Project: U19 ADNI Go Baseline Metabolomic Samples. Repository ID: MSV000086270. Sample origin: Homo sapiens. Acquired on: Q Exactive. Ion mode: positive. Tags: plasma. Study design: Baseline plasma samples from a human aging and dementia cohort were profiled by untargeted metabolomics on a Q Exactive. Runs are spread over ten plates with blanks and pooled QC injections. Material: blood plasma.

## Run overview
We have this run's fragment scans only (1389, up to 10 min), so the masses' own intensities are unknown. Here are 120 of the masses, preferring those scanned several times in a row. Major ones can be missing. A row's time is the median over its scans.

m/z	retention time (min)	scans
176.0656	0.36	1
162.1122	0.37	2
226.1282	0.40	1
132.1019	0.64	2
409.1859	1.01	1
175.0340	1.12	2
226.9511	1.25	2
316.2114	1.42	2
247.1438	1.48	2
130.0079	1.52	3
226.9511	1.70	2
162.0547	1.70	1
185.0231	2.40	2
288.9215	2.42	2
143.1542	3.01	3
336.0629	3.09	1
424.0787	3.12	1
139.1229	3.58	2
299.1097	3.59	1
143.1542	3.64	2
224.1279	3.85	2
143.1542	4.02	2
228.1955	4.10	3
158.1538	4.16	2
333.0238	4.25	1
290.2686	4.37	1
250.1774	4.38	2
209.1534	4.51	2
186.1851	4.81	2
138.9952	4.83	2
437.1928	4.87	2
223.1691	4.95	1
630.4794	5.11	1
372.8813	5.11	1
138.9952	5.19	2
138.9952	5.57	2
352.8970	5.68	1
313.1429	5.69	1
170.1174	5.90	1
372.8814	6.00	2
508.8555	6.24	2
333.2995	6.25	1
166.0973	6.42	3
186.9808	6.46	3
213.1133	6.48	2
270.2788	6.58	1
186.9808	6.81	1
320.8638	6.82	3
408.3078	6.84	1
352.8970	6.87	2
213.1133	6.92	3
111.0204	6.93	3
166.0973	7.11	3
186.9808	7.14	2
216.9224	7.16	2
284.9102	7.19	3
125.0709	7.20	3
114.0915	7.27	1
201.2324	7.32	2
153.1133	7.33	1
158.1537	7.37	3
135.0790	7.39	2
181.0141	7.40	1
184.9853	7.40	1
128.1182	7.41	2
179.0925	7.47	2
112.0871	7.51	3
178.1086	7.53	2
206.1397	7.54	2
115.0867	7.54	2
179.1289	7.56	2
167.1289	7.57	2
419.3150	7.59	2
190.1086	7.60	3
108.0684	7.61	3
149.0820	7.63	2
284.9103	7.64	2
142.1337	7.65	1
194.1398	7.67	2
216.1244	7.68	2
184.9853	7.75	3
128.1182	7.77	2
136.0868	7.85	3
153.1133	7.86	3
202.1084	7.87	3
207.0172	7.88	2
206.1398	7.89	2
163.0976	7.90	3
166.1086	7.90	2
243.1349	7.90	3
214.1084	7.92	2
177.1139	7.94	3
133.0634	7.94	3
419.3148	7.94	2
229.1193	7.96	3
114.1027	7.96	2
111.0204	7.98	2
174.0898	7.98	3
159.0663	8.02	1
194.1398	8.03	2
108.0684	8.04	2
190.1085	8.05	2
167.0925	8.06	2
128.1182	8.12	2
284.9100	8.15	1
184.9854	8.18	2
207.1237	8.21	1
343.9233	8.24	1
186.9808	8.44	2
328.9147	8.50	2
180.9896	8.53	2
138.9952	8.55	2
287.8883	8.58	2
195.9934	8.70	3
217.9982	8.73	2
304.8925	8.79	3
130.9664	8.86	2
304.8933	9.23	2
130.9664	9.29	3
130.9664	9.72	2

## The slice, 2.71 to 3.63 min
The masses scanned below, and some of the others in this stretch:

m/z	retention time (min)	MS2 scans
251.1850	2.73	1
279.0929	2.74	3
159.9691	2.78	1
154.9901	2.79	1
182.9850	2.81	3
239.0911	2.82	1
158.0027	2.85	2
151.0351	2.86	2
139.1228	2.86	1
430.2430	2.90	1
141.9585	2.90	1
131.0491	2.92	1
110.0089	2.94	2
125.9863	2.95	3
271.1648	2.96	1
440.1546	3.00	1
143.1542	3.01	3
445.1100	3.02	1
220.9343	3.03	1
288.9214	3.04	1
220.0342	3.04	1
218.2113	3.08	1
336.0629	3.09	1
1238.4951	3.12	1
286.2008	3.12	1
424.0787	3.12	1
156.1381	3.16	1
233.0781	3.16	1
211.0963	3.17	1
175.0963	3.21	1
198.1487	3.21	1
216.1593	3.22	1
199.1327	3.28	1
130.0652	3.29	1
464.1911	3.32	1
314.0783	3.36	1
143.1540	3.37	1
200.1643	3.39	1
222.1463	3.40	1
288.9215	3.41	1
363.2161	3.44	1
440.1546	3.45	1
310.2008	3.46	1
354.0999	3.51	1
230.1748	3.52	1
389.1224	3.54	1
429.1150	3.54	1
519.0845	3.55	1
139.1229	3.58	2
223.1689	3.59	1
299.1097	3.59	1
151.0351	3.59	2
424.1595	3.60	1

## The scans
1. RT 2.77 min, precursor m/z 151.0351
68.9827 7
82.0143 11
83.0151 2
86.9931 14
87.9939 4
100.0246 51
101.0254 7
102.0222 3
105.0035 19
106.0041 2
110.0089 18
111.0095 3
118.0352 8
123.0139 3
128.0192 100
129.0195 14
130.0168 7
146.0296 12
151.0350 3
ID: Reads as magnesium adduct ion (MgC5H7N2O2+).

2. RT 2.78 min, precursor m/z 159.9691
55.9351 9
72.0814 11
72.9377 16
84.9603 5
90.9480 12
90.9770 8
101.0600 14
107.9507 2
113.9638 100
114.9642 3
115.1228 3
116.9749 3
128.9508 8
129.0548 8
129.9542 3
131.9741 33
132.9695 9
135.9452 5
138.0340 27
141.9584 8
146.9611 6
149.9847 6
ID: Reads as inorganic or metal-containing ion.

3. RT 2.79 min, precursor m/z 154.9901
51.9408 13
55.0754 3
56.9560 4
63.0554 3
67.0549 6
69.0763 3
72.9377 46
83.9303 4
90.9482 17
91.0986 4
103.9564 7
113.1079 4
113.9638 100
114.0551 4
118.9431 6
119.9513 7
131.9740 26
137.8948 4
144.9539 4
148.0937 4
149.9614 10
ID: Reads as inorganic or metal-containing ion.

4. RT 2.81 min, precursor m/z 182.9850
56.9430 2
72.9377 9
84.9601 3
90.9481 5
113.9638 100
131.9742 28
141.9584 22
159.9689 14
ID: Reads as inorganic or metal-containing ion.

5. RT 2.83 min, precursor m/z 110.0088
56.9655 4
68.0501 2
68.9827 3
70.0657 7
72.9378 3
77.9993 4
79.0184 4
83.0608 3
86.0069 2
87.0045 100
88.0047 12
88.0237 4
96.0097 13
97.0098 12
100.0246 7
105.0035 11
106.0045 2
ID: Reads as magnesium adduct ion (MgC3H4NO2+).

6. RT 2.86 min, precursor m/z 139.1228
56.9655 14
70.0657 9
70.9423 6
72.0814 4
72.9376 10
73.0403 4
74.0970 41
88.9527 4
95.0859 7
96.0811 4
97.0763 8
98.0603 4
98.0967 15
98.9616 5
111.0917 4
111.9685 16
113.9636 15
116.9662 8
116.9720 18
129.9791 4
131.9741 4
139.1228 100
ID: Best ion formula, uncertain: C8H15N2+. The call may need more than this one scan.

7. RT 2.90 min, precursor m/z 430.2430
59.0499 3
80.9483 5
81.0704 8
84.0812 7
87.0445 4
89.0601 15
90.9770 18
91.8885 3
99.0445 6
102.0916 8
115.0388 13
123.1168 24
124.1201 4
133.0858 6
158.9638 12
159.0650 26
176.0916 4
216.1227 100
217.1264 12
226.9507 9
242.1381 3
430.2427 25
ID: [M+H]+ of C21H35NO8, probably COC(=O)CCC(=O)OCCN1C(C)(C)CC(OC(=O)CCC(=O)OC)CC1(C)C.
Candidates for C21H35NO8 [M+H]+, with the chance of each: COC(=O)CCC(=O)OCCN1C(C)(C)CC(OC(=O)CCC(=O)OC)CC1(C)C: 75%; not listed: 25%
Peak formulas, by exact mass: 81.0704: C6H9+; 84.0812: C5H10N+ tetrahydropyridinium (piperidine type); 89.0601: C4H9O2+; 99.0445: C5H7O2+; 102.0916: C5H12NO+; 115.0388: C5H7O3+; 123.1168: C9H15+; 133.0858: C6H13O3+; 159.0650: C7H11O4+; 176.0916: C7H14NO4+; 216.1227: C10H18NO4+; 430.2427: C21H36NO8+ precursor

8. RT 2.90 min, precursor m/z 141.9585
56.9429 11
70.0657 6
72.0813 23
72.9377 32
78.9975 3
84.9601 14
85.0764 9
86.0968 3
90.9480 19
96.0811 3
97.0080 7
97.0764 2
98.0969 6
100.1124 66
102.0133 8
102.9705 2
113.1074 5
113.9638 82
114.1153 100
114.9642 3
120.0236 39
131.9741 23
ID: Reads as inorganic or metal-containing ion.

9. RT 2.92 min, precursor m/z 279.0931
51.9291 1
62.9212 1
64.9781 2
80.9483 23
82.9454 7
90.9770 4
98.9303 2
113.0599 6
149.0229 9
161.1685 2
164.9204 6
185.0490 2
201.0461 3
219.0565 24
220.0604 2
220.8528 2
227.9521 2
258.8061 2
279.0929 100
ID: The ion is C18H16OP+. A better scan would help confirm this.

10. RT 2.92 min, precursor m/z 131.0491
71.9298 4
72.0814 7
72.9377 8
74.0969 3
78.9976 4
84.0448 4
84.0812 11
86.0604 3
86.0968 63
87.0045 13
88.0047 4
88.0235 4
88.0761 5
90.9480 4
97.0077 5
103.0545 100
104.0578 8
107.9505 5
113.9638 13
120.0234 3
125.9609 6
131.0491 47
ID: Losses from the precursor: CO to 103.0545. By mass alone: 103.0545 C8H7+, 84.0812 C5H10N+. No confident formula. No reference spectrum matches.

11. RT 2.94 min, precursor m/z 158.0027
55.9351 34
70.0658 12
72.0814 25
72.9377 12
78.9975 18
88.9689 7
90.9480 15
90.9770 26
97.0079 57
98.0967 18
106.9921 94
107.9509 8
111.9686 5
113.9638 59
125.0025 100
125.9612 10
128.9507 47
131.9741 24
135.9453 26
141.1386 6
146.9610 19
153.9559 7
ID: No confident formula. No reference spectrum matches.

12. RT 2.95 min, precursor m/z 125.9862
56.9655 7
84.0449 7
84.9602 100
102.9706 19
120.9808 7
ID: Reads as calcium adduct ion (CaC3H4NO2+).

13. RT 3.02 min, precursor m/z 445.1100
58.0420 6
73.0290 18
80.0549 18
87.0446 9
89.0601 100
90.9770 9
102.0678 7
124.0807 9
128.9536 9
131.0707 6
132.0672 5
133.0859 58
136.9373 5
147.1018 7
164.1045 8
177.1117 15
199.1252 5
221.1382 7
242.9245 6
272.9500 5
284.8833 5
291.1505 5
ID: Best ion formula, uncertain: C20H22NaO10+.
Peak formulas, by exact mass: 73.0290: C3H5O2+; 87.0446: C4H7O2+; 89.0601: C4H9O2+; 131.0707: C6H11O3+; 133.0859: C6H13O3+; 147.1018: C7H15O3+; 177.1117: C8H17O4+

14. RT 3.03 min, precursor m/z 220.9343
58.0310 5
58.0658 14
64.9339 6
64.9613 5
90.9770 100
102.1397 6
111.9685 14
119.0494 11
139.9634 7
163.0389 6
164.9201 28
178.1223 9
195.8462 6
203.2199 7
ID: Reads as inorganic or metal-containing ion.

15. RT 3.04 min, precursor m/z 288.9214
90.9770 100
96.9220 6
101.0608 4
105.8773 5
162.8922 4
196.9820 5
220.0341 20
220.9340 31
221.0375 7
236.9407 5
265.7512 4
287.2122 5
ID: Reads as inorganic or metal-containing ion.

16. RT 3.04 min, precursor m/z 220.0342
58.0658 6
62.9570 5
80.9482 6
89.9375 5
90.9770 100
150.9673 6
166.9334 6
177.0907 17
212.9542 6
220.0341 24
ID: Reads as inorganic or metal-containing ion.

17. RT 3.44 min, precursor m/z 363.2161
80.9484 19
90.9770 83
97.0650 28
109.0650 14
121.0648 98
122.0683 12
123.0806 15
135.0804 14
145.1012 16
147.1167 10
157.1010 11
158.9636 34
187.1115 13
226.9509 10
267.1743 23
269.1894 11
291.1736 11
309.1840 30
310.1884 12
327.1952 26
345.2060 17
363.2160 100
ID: Tentatively Hydrocortisone, CC12CCC(=O)C=C1CCC1C2C(O)CC2(C)C1CCC2(O)C(=O)CO (C21H30O5, [M+H]+).
Candidates for C21H30O5 [M+H]+, with the chance of each: Hydrocortisone, CC12CCC(=O)C=C1CCC1C2C(O)CC2(C)C1CCC2(O)C(=O)CO: 62%; CC12CCC(=O)C=C1CCC1(O)C2CCC2(C)C1CCC2(O)C(=O)CO: 5%; 18-hydroxycorticosterone, CC12CCC(=O)C=C1CCC1C2C(O)CC2(CO)C(C(=O)CO)CCC12: 5%; CC12CCC(=O)C=C1CCC1C2C(O)CC2(C)C1CCC21OC1(O)CO: 3%; CC12CCC(=O)C=C1CCC1C3CCC(O)(C(=O)CO)C3(C)CCC12O: 3%; not listed: 22%
Peak formulas, by exact mass: 97.0650: C6H9O+; 109.0650: C7H9O+; 121.0648: C8H9O+; 123.0806: C8H11O+; 135.0804: C9H11O+; 145.1012: C11H13+; 147.1167: C11H15+; 157.1010: C12H13+; 187.1115: C13H15O+ (loss of C8H16O4); 267.1743: C19H23O+; 269.1894: C19H25O+ (loss of C2H6O4); 327.1952: C21H27O3+ (loss of 2 H2O); 345.2060: C21H29O4+ (loss of H2O); 363.2160: C21H31O5+ precursor

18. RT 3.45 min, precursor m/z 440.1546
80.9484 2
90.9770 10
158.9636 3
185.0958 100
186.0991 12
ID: Best ion formula, uncertain: C20H26NO10+. This ion alone may not settle the call.
Peak formulas, by exact mass: 185.0958: C13H13O+

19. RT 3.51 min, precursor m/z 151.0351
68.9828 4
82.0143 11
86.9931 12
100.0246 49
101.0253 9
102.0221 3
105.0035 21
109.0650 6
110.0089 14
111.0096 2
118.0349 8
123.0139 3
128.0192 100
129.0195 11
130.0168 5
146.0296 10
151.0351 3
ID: Reads as magnesium adduct ion (MgC5H7N2O2+).

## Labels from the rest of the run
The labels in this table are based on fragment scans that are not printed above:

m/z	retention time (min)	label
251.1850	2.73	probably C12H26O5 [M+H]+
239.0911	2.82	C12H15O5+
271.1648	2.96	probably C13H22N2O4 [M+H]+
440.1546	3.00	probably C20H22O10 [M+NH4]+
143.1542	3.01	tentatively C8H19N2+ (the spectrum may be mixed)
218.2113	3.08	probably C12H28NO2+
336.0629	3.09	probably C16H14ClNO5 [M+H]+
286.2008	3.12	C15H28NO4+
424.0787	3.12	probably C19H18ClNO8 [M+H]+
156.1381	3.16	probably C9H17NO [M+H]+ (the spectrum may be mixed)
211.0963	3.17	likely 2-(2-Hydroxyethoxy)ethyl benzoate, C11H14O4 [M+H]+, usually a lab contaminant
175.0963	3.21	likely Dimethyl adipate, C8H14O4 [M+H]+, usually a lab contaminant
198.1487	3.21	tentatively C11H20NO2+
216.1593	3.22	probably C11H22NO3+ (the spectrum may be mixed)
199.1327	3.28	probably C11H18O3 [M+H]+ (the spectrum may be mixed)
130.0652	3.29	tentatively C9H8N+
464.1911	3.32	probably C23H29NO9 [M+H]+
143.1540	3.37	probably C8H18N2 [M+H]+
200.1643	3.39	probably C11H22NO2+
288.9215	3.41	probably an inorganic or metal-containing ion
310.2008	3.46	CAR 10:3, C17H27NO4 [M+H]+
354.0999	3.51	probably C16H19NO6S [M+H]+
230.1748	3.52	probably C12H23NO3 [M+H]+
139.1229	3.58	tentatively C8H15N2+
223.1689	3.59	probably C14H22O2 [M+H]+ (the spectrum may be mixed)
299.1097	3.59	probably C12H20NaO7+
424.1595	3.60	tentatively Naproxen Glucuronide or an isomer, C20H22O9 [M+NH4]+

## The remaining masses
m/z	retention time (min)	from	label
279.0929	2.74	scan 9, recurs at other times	probably C18H16OP+ (perhaps background, or a peak's tail)
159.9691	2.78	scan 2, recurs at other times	probably an inorganic or metal-containing ion (perhaps background, or a peak's tail)
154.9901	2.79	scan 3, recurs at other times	probably an inorganic or metal-containing ion (perhaps background, or a peak's tail)
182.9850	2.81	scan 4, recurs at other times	probably an inorganic or metal-containing ion (perhaps background, or a peak's tail)
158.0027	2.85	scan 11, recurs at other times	unassigned (perhaps background, or a peak's tail)
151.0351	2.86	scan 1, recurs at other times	probably a magnesium adduct ion (perhaps background, or a peak's tail)
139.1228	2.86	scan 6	tentatively C8H15N2+
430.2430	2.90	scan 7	likely COC(=O)CCC(=O)OCCN1C(C)(C)CC(OC(=O)CCC(=O)OC)CC1(C)C, C21H35NO8 [M+H]+, usually a lab contaminant
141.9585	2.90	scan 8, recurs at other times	probably an inorganic or metal-containing ion (perhaps background, or a peak's tail)
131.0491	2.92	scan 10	unassigned
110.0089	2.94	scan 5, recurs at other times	probably a magnesium adduct ion (perhaps background, or a peak's tail)
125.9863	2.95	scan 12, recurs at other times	probably a calcium adduct ion (perhaps background, or a peak's tail)
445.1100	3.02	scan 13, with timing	probably [M+Na]+ of the molecule that gives 440.1546 (C20H22O10)
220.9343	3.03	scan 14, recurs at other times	probably an inorganic or metal-containing ion (perhaps background, or a peak's tail)
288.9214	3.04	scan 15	probably an inorganic or metal-containing ion
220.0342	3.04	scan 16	probably an inorganic or metal-containing ion
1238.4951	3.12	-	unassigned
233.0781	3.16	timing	probably [M+Na]+ of the molecule that gives 211.0963 (likely 2-(2-Hydroxyethoxy)ethyl benzoate), usually a lab contaminant
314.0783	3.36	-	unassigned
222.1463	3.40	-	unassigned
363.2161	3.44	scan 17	tentatively Hydrocortisone, C21H30O5 [M+H]+
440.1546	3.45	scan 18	tentatively C20H26NO10+
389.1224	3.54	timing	probably [M+H-H2O]+ of the molecule that gives 424.1595 (tentatively Naproxen Glucuronide or an isomer)
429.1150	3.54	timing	probably [M+Na]+ of the molecule that gives 424.1595 (tentatively Naproxen Glucuronide or an isomer)
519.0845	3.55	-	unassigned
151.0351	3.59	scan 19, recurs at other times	probably a magnesium adduct ion (perhaps background, or a peak's tail)

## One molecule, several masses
- At 3.00 min, 2 masses probably come from one molecule, C20H22O10: 440.1546 [M+NH4]+ and 445.1100 [M+Na]+.
- At 3.17 min, 2 masses probably come from one molecule, likely 2-(2-Hydroxyethoxy)ethyl benzoate (C11H14O4), usually a lab contaminant: 211.0963 [M+H]+ and 233.0781 [M+Na]+.
- At 3.60 min, 3 masses probably come from one molecule, tentatively Naproxen Glucuronide or an isomer (C20H22O9): 424.1595 [M+NH4]+, 429.1150 [M+Na]+ and 389.1224 [M+H-H2O]+.